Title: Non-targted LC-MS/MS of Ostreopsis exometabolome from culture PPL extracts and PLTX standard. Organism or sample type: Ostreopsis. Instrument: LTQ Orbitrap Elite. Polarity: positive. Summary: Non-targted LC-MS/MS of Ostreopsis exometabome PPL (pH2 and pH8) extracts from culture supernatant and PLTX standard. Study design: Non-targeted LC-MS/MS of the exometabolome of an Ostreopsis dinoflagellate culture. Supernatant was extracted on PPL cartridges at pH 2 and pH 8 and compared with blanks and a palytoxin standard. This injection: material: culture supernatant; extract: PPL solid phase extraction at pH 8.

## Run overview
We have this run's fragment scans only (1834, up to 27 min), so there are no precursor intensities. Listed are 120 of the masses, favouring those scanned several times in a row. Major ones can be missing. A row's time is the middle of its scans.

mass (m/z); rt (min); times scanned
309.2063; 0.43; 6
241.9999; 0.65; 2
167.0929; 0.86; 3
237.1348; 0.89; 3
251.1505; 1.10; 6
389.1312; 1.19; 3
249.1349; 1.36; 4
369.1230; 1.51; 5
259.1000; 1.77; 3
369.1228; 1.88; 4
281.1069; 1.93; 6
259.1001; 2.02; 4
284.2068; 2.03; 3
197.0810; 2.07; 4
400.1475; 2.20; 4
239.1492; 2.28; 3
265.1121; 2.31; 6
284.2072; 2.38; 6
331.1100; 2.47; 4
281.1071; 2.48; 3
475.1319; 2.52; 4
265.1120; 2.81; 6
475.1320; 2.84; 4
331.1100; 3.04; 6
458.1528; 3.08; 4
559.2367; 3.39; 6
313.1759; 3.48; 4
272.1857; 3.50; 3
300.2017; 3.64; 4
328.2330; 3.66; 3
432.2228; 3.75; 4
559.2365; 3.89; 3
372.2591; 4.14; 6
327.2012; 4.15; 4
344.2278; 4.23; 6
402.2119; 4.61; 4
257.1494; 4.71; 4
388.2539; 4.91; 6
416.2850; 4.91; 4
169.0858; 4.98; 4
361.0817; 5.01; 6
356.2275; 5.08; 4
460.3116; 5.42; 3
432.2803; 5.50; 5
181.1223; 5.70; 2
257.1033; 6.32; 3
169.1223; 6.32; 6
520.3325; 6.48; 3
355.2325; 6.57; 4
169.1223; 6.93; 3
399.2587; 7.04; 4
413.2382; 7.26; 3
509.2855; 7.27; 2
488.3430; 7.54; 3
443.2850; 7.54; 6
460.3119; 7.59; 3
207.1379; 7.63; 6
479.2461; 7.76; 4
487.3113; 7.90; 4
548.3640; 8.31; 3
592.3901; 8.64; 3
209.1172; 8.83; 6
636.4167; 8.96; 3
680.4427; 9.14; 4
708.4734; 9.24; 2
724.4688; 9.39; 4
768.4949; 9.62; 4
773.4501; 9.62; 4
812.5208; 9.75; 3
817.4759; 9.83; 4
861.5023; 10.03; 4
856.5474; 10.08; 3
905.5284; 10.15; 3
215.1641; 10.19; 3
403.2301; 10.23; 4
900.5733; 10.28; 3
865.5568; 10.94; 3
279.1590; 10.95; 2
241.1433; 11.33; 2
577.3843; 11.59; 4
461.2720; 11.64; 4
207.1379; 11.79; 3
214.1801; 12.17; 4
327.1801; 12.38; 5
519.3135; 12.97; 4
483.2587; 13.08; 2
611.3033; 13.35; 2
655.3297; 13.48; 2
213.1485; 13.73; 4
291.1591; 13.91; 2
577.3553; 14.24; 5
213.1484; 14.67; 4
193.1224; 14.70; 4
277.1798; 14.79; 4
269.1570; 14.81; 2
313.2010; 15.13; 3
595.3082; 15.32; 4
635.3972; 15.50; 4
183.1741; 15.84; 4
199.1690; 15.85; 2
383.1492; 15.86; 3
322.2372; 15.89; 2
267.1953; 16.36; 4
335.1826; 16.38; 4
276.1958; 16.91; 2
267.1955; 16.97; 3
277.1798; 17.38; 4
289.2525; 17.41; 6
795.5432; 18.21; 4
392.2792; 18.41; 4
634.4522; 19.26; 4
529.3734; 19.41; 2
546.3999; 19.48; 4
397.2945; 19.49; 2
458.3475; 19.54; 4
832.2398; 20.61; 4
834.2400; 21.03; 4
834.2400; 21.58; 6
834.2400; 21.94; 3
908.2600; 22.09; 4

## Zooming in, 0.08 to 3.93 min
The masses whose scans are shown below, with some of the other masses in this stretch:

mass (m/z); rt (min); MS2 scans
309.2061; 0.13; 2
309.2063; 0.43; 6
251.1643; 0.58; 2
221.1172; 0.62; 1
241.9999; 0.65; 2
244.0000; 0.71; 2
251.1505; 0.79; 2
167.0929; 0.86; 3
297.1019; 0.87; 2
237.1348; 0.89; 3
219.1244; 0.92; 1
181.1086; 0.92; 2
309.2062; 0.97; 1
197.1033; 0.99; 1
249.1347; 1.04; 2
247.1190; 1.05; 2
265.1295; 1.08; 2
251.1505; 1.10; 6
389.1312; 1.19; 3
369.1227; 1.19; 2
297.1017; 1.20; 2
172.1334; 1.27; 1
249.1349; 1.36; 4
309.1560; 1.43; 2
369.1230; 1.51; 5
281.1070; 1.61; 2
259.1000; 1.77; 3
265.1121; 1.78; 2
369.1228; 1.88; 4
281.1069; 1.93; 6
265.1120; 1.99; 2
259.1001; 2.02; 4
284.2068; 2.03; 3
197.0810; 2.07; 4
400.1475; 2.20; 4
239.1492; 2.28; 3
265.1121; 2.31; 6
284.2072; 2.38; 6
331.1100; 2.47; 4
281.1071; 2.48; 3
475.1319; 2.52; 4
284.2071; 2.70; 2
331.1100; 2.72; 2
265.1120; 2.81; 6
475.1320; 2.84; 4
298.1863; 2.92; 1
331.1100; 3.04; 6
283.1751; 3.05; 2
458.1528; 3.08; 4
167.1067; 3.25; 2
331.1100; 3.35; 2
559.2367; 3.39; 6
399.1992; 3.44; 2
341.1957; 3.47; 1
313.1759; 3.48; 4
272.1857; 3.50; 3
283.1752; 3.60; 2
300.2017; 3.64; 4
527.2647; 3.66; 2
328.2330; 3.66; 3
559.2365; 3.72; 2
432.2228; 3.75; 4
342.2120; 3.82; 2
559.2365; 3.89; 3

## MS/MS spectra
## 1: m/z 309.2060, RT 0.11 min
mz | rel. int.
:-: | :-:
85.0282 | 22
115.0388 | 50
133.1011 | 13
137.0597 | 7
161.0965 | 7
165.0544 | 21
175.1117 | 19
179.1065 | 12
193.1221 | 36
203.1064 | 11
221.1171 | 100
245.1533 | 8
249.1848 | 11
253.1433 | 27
The ion is C18H29O4+. Confidence 0.97.
Peak formulas, by exact mass: 85.0282 C4H5O2+ | 115.0388 C5H7O3+ | 133.1011 C10H13+ | 137.0597 C8H9O2+ | 161.0965 C11H13O+ | 165.0544 C9H9O3+ | 175.1117 C12H15O+ | 179.1065 C11H15O2+ | 193.1221 C12H17O2+ | 221.1171 C13H17O3+ | 245.1533 C16H21O2+ | 249.1848 C16H25O2+ | 253.1433 C14H21O4+

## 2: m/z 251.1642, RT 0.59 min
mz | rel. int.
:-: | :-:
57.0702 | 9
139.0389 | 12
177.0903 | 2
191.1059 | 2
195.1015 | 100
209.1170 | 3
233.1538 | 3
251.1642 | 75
The ion is C15H23O3+. Confidence 1.00. Likely class: Benzene and substituted derivatives.
Peak formulas, by exact mass: 57.0702 C4H9+ | 139.0389 C7H7O3+ | 195.1015 C11H15O3+ | 251.1642 C15H23O3+ (precursor)

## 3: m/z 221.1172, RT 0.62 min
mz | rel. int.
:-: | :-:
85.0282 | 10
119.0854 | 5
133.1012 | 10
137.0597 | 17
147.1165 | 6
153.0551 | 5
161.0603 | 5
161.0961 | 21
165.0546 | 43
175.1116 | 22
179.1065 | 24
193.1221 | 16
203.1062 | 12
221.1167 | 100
The ion is C13H17O3+. Confidence 1.00.
Peak formulas, by exact mass: 85.0282 C4H5O2+ | 119.0854 C9H11+ | 133.1012 C10H13+ | 137.0597 C8H9O2+ | 147.1165 C11H15+ | 153.0551 C8H9O3+ | 161.0603 C10H9O2+ | 161.0961 C11H13O+ | 165.0546 C9H9O3+ | 175.1116 C12H15O+ | 179.1065 C11H15O2+ | 193.1221 C12H17O2+ | 203.1062 C13H15O2+ | 221.1167 C13H17O3+ (precursor)

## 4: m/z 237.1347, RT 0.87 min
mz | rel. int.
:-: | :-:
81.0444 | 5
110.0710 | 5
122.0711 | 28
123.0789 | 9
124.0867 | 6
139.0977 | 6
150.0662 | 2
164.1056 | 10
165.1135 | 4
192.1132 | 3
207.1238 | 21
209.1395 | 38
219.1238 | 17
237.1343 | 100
The ion is C11H17N4O2+. Confidence 0.98. Likely class: Diazines.
Peak formulas, by exact mass: 81.0444 C4H5N2+ | 110.0710 C5H8N3+ | 122.0711 C6H8N3+ | 123.0789 C6H9N3+• | 124.0867 C6H10N3+ | 139.0977 C6H11N4+ | 150.0662 C7H8N3O+ | 164.1056 C8H12N4+• | 165.1135 C8H13N4+ | 192.1132 C10H14N3O+ | 207.1238 C10H15N4O+ | 209.1395 C10H17N4O+ | 219.1238 C11H15N4O+ | 237.1343 C11H17N4O2+ (precursor)

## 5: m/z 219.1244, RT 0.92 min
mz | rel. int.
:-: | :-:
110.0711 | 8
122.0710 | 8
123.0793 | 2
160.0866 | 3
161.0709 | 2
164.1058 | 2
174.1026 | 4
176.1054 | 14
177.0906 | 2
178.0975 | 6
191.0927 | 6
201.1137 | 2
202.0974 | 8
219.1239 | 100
Best ion formula, uncertain: C11H15N4O+. Another ion of the same compound would help confirm this. Confidence 0.81.
Peak formulas, by exact mass: 110.0711 C5H8N3+ | 122.0710 C6H8N3+ | 160.0866 C9H10N3+ | 161.0709 C9H9N2O+ | 174.1026 C10H12N3+ | 176.1054 C9H12N4+• | 178.0975 C9H12N3O+ | 191.0927 C9H11N4O+ | 201.1137 C11H13N4+ | 202.0974 C11H12N3O+ | 219.1239 C11H15N4O+ (precursor)

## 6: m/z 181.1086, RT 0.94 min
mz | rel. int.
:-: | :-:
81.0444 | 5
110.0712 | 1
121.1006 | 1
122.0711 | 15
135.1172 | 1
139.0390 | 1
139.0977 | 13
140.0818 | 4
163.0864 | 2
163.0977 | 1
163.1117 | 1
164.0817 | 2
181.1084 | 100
The ion is C8H13N4O+. Confidence 1.00. Likely class: Diazines.
Peak formulas, by exact mass: 81.0444 C4H5N2+ | 110.0712 C5H8N3+ | 122.0711 C6H8N3+ | 139.0977 C6H11N4+ | 140.0818 C6H10N3O+ | 163.0977 C8H11N4+ | 164.0817 C8H10N3O+ | 181.1084 C8H13N4O+ (precursor)

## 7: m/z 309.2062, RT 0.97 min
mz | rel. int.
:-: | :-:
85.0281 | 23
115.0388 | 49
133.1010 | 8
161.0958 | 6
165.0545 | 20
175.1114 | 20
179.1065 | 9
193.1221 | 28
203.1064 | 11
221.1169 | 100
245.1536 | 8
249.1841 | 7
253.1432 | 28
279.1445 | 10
The ion is C18H29O4+. Confidence 0.97.
Peak formulas, by exact mass: 85.0281 C4H5O2+ | 115.0388 C5H7O3+ | 133.1010 C10H13+ | 161.0958 C11H13O+ | 165.0545 C9H9O3+ | 175.1114 C12H15O+ | 179.1065 C11H15O2+ | 193.1221 C12H17O2+ | 221.1169 C13H17O3+ | 245.1536 C16H21O2+ | 249.1841 C16H25O2+ | 253.1432 C14H21O4+

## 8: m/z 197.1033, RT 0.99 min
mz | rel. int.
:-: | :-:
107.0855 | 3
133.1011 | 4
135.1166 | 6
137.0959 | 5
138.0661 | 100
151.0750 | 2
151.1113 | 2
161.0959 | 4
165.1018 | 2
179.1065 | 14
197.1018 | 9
Likely formula C8H12N4O2 ([M+H]+, ion C8H13N4O2+). Confidence 0.92.
Peak formulas, by exact mass: 138.0661 C6H8N3O+ | 197.1018 C8H13N4O2+ (precursor)

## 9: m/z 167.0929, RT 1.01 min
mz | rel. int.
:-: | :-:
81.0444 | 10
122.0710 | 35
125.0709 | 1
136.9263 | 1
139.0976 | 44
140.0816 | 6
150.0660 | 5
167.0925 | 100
The ion is C7H11N4O+. Confidence 1.00.
Peak formulas, by exact mass: 81.0444 C4H5N2+ | 122.0710 C6H8N3+ | 139.0976 C6H11N4+ | 140.0816 C6H10N3O+ | 150.0660 C7H8N3O+ | 167.0925 C7H11N4O+ (precursor)

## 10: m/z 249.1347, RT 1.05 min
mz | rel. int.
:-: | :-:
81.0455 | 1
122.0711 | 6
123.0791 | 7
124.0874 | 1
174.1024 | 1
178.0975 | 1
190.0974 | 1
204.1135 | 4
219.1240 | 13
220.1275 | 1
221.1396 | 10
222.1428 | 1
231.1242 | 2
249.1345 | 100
Best ion formula, uncertain: C12H17N4O2+. Confidence 0.78.
Peak formulas, by exact mass: 81.0455 C4H5N2+ | 122.0711 C6H8N3+ | 123.0791 C6H9N3+• | 124.0874 C6H10N3+ | 174.1024 C10H12N3+ | 178.0975 C9H12N3O+ | 190.0974 C10H12N3O+ | 204.1135 C11H14N3O+ | 219.1240 C11H15N4O+ | 231.1242 C12H15N4O+ | 249.1345 C12H17N4O2+ (precursor)

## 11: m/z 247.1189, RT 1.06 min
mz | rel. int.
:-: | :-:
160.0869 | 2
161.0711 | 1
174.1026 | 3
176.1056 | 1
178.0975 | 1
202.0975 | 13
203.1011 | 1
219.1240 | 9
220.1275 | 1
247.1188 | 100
The ion is C12H15N4O2+. Confidence 0.99.
Peak formulas, by exact mass: 160.0869 C9H10N3+ | 161.0711 C9H9N2O+ | 174.1026 C10H12N3+ | 178.0975 C9H12N3O+ | 202.0975 C11H12N3O+ | 219.1240 C11H15N4O+ | 247.1188 C12H15N4O2+ (precursor)

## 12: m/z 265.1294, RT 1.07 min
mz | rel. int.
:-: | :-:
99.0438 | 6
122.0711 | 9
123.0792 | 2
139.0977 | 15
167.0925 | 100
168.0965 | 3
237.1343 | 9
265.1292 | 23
The ion is C12H17N4O3+. Confidence 1.00.
Peak formulas, by exact mass: 99.0438 C5H7O2+ | 122.0711 C6H8N3+ | 139.0977 C6H11N4+ | 167.0925 C7H11N4O+ | 237.1343 C11H17N4O2+ | 265.1292 C12H17N4O3+ (precursor)

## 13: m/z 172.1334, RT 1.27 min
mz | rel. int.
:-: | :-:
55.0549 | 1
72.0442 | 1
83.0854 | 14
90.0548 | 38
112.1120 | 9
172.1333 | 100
Likely formula C9H17NO2 ([M+H]+, ion C9H18NO2+). Confidence 0.98.
Peak formulas, by exact mass: 83.0854 C6H11+ | 90.0548 C3H8NO2+ | 112.1120 C7H14N+ | 172.1333 C9H18NO2+ (precursor)
Structure candidates for C9H17NO2 [M+H]+, most likely first: 3-(cyclohexylamino)propanoic acid, O=C(O)CCNC1CCCCC1 0.41 | something else 0.59

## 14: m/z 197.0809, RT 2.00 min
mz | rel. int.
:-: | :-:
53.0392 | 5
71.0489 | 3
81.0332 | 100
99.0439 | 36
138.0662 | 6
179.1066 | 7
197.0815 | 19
The ion is C10H13O4+. Confidence 0.99.
Peak formulas, by exact mass: 53.0392 C4H5+ | 81.0332 C5H5O+ | 99.0439 C5H7O2+ | 197.0815 C10H13O4+ (precursor)

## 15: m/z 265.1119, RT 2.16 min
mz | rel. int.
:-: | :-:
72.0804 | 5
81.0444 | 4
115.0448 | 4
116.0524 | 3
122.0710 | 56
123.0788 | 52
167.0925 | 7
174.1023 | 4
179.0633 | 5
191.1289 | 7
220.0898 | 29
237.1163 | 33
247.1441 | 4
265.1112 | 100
The ion is C12H17N4OS+. Confidence 0.93.
Peak formulas, by exact mass: 72.0804 C4H10N+ | 81.0444 C4H5N2+ | 116.0524 C5H10NS+ | 122.0710 C6H8N3+ | 123.0788 C6H9N3+• | 167.0925 C7H11N4O+ | 174.1023 C10H12N3+ | 179.0633 C9H11N2S+ | 191.1289 C10H15N4+ | 220.0898 C11H14N3S+ | 237.1163 C11H17N4S+ | 265.1112 C12H17N4OS+ (precursor)

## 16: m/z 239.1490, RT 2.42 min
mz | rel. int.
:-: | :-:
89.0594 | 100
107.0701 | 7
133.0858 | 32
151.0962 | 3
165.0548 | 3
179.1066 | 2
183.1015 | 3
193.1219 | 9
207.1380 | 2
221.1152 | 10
The ion is C10H23O6+. Possibly formed in the source. Confidence 1.00.
Peak formulas, by exact mass: 89.0594 C4H9O2+ | 107.0701 C4H11O3+ | 133.0858 C6H13O3+

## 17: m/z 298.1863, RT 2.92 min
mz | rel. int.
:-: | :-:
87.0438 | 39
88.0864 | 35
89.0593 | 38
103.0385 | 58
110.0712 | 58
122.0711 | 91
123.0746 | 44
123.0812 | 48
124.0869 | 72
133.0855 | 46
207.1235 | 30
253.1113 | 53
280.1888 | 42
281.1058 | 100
The ion is C12H28NO7+. This scan alone may not settle the call.

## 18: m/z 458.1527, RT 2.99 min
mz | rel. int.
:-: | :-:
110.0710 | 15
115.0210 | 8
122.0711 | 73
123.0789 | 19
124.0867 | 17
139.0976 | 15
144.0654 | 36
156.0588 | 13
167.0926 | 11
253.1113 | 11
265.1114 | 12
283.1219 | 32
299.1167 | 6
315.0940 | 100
Best ion formula, uncertain: C18H28N5O5S2+. Confidence 0.54.
Peak formulas, by exact mass: 110.0710 C5H8N3+ | 115.0210 C5H7OS+ | 122.0711 C6H8N3+ | 123.0789 C6H9N3+• | 124.0867 C6H10N3+ | 139.0976 C6H11N4+ | 144.0654 C6H10NO3+ | 156.0588 C6H10N3S+ | 167.0926 C7H11N4O+ | 253.1113 C11H17N4OS+ | 265.1114 C12H17N4OS+ | 283.1219 C12H19N4O2S+ | 299.1167 C12H19N4O3S+ | 315.0940 C12H19N4O2S2+

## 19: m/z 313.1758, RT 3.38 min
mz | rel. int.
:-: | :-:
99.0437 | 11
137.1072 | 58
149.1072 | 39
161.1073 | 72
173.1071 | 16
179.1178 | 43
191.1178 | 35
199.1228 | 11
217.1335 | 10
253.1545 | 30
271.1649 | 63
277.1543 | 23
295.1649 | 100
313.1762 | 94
Likely formula C15H24N2O5 ([M+H]+, ion C15H25N2O5+). Confidence 0.99.
Peak formulas, by exact mass: 99.0437 C5H7O2+ | 137.1072 C8H13N2+ | 149.1072 C9H13N2+ | 161.1073 C10H13N2+ | 179.1178 C10H15N2O+ | 191.1178 C11H15N2O+ | 199.1228 C13H15N2+ | 217.1335 C13H17N2O+ | 253.1545 C13H21N2O3+ | 271.1649 C13H23N2O4+ | 277.1543 C15H21N2O3+ | 295.1649 C15H23N2O4+ | 313.1762 C15H25N2O5+ (precursor)
Structure candidates for C15H24N2O5 [M+H]+, most likely first: CC(=O)Nc1cc(C)c(C)cc1NCC(O)C(O)C(O)CO (in silico) 0.21 | something else 0.79

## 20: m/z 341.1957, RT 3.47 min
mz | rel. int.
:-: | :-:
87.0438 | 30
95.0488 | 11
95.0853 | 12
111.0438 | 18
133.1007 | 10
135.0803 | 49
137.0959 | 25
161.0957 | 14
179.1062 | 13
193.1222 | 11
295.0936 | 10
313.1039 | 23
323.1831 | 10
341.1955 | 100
The ion is C18H29O6+. Confidence 0.92.
Peak formulas, by exact mass: 87.0438 C4H7O2+ | 95.0488 C6H7O+ | 95.0853 C7H11+ | 111.0438 C6H7O2+ | 133.1007 C10H13+ | 135.0803 C9H11O+ | 137.0959 C9H13O+ | 161.0957 C11H13O+ | 179.1062 C11H15O2+ | 193.1222 C12H17O2+ | 341.1955 C18H29O6+ (precursor)

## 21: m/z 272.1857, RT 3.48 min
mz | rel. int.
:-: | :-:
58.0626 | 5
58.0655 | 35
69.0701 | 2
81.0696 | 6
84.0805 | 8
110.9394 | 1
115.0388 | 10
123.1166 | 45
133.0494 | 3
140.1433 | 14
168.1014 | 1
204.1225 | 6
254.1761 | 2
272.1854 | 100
Likely formula C14H25NO4 ([M+H]+, ion C14H26NO4+). Confidence 0.94.
Peak formulas, by exact mass: 58.0655 C3H8N+ | 69.0701 C5H9+ | 81.0696 C6H9+ | 84.0805 C5H10N+ | 115.0388 C5H7O3+ | 123.1166 C9H15+ | 133.0494 C5H9O4+ | 140.1433 C9H18N+ | 204.1225 C9H18NO4+ | 272.1854 C14H26NO4+ (precursor)
Structure candidates for C14H25NO4 [M+H]+, most likely first: COC(=O)CCC(=O)OC1CC(C)(C)NC(C)(C)C1 0.38 | CC1(C)CC(OC(=O)CCCC(=O)O)CC(C)(C)N1 0.37 | something else 0.25

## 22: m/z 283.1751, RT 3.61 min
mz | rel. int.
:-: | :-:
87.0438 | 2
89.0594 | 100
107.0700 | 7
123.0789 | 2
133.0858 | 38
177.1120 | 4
Neutral formula C12H26O7 ([M+H]+); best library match Hexaethylene glycol, SMILES O(CCO)CCOCCOCCOCCOCCO.
Peak formulas, by exact mass: 87.0438 C4H7O2+ | 89.0594 C4H9O2+ from *CCOCCO | 133.0858 C6H13O3+ from *CCOCCOCCO | 177.1120 C8H17O4+ from *CCOCCOCCOCCO

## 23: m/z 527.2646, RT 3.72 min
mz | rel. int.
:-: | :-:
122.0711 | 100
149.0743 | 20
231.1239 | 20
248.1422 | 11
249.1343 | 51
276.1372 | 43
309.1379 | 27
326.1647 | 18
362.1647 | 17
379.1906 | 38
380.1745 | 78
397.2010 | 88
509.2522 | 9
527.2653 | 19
Likely formula C23H38N6O6S ([M+H]+, ion C23H39N6O6S+). Confidence 0.95.
Peak formulas, by exact mass: 122.0711 C6H8N3+ | 149.0743 C5H13N2OS+ | 231.1239 C12H15N4O+ | 249.1343 C12H17N4O2+ | 309.1379 C14H21N4O2S+ | 326.1647 C14H24N5O2S+ | 362.1647 C17H24N5O2S+ | 380.1745 C17H26N5O3S+ | 397.2010 C17H29N6O3S+ | 509.2522 C23H37N6O5S+ | 527.2653 C23H39N6O6S+ (precursor)
Structure candidates for C23H38N6O6S [M+H]+, most likely first: CC(=C(CCO)SCCNC(=O)CCNC(=O)C(O)C(C)(C)CO)N(C=O)Cc1cnc(C)nc1N (in silico) 0.10 | something else 0.90

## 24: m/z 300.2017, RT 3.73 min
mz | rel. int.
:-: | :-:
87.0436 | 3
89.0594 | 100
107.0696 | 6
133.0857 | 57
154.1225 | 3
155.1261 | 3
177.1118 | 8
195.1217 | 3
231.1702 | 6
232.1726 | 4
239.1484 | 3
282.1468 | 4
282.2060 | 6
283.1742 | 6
Appears at about the same time as scan 22, and together they fit one molecule, C12H26O7, as [M+H]+ there and [M+NH4]+ here. C12H26O7, seen as [M+NH4]+; assigned to Hexaethylene glycol, OCCOCCOCCOCCOCCOCCO. Confidence 0.92.
Peak formulas, by exact mass: 89.0594 C4H9O2+ from *CCOCCO | 107.0696 C4H11O3+ from *OCCOCCO | 133.0857 C6H13O3+ from *CCOCCOCCO | 283.1742 C12H27O7+
Structure candidates for C12H26O7 [M+NH4]+, most likely first: Hexaethylene glycol, OCCOCCOCCOCCOCCOCCO 0.92 | something else 0.08

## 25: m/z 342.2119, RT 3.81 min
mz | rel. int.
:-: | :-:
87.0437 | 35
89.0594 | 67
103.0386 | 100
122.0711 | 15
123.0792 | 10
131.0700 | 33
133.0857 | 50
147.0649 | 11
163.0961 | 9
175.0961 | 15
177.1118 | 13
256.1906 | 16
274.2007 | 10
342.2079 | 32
Likely formula C14H28O8 ([M+NH4]+, ion C14H32NO8+). Confidence 0.96.
Peak formulas, by exact mass: 87.0437 C4H7O2+ | 89.0594 C4H9O2+ | 103.0386 C4H7O3+ | 131.0700 C6H11O3+ | 133.0857 C6H13O3+ | 147.0649 C6H11O4+ | 163.0961 C7H15O4+ | 175.0961 C8H15O4+ | 177.1118 C8H17O4+ | 342.2079 C14H32NO8+ (precursor)
Structure candidates for C14H28O8 [M+NH4]+, most likely first: CCOC(=O)COCCOCCOCCOCCOCCO 0.50 | something else 0.50

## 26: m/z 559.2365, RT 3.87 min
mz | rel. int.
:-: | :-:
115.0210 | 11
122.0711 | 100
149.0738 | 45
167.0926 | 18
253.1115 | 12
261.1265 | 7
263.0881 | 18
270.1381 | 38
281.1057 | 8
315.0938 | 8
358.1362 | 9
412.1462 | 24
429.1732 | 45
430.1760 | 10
Likely formula C23H38N6O6S2 ([M+H]+, ion C23H39N6O6S2+). Confidence 0.83.
Peak formulas, by exact mass: 115.0210 C5H7OS+ | 122.0711 C6H8N3+ | 149.0738 C5H13N2OS+ | 167.0926 C7H11N4O+ | 253.1115 C11H17N4OS+ | 270.1381 C11H20N5OS+ | 315.0938 C12H19N4O2S2+ | 358.1362 C14H24N5O2S2+ | 412.1462 C17H26N5O3S2+ | 429.1732 C17H29N6O3S2+
Structure candidates for C23H38N6O6S2 [M+H]+, most likely first: CC(=C(CCO)SSCCNC(=O)CCNC(=O)C(O)C(C)(C)CO)N(C=O)Cc1cnc(C)nc1N (in silico) 0.10 | something else 0.90

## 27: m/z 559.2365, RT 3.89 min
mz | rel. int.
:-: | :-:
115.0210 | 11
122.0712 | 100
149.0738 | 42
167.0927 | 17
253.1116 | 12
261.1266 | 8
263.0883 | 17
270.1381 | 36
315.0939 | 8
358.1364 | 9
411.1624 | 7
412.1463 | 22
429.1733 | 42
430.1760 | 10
Likely formula C23H38N6O6S2 ([M+H]+, ion C23H39N6O6S2+). Confidence 0.83.
Peak formulas, by exact mass: 115.0210 C5H7OS+ | 122.0712 C6H8N3+ | 149.0738 C5H13N2OS+ | 167.0927 C7H11N4O+ | 253.1116 C11H17N4OS+ | 270.1381 C11H20N5OS+ | 315.0939 C12H19N4O2S2+ | 358.1364 C14H24N5O2S2+ | 412.1463 C17H26N5O3S2+ | 429.1733 C17H29N6O3S2+
Structure candidates for C23H38N6O6S2 [M+H]+, most likely first: CC(=C(CCO)SSCCNC(=O)CCNC(=O)C(O)C(C)(C)CO)N(C=O)Cc1cnc(C)nc1N (in silico) 0.10 | something else 0.90

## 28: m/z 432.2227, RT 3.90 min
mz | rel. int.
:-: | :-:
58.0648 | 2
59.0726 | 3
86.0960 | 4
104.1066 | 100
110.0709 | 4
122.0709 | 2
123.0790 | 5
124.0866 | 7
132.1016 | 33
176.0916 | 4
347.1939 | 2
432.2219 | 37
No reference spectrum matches. Formula candidates: C21H30N5O5+, score 0.08. Low-mass fragments fit 132.1016 C6H14NO2+, 124.0866 C6H10N3+, 104.1066 C5H14NO+.

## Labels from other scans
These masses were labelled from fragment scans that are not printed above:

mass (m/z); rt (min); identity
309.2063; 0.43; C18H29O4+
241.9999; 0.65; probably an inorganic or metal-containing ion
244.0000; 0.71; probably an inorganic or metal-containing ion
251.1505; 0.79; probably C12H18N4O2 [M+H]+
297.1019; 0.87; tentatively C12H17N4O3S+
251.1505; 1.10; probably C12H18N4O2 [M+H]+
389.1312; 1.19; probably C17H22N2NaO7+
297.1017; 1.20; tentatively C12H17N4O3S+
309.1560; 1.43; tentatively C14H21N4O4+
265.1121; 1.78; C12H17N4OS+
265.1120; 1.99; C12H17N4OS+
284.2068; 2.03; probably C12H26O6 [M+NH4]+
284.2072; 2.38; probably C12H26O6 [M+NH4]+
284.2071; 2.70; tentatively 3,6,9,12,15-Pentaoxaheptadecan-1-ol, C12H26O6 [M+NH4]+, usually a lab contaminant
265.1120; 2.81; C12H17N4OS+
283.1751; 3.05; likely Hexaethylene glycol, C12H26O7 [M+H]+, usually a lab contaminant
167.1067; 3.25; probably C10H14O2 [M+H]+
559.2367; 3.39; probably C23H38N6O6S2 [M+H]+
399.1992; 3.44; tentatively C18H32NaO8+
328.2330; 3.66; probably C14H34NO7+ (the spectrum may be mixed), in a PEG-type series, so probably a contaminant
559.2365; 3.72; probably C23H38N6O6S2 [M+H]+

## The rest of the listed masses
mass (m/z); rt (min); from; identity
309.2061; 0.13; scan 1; C18H29O4+
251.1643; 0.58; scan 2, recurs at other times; C15H23O3+ (perhaps background, or a peak's tail)
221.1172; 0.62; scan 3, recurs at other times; C13H17O3+ (perhaps background, or a peak's tail)
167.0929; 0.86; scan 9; C7H11N4O+
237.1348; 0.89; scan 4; C11H17N4O2+
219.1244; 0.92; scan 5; tentatively C11H15N4O+
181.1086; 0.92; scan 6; C8H13N4O+
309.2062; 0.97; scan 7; C18H29O4+
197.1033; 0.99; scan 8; probably C8H12N4O2 [M+H]+
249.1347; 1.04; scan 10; tentatively C12H17N4O2+
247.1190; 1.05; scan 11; C12H15N4O2+
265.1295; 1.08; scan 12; C12H17N4O3+
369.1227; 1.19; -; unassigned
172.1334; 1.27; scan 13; probably C9H17NO2 [M+H]+
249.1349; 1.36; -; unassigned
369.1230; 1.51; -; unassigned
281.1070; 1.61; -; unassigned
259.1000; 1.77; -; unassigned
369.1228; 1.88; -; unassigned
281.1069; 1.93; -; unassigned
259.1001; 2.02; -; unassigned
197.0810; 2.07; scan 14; C10H13O4+
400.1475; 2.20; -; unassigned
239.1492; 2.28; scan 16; C10H23O6+
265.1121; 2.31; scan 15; C12H17N4OS+
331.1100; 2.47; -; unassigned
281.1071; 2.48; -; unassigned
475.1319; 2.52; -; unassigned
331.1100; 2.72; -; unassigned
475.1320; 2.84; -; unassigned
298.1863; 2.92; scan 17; probably C12H28NO7+, in a PEG-type series, so probably a contaminant
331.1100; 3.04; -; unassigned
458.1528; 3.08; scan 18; tentatively C18H28N5O5S2+
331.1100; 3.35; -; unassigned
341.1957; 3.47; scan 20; C18H29O6+
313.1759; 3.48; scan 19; probably C15H24N2O5 [M+H]+
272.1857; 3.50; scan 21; probably C14H25NO4 [M+H]+
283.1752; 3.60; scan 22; putatively Hexaethylene glycol, C12H26O7 [M+H]+, usually a lab contaminant
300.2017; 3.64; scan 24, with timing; probably [M+NH4]+ of the molecule that gives 283.1752 (putatively Hexaethylene glycol), usually a lab contaminant
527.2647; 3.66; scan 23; probably C23H38N6O6S [M+H]+
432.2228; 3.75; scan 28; unassigned
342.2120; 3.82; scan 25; probably C14H28O8 [M+NH4]+, in a PEG-type series, so probably a contaminant
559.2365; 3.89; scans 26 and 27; probably C23H38N6O6S2 [M+H]+

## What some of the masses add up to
- At 3.60 min, 2 masses probably come from one molecule, putatively Hexaethylene glycol (C12H26O7), usually a lab contaminant: 283.1752 [M+H]+ and 300.2017 [M+NH4]+.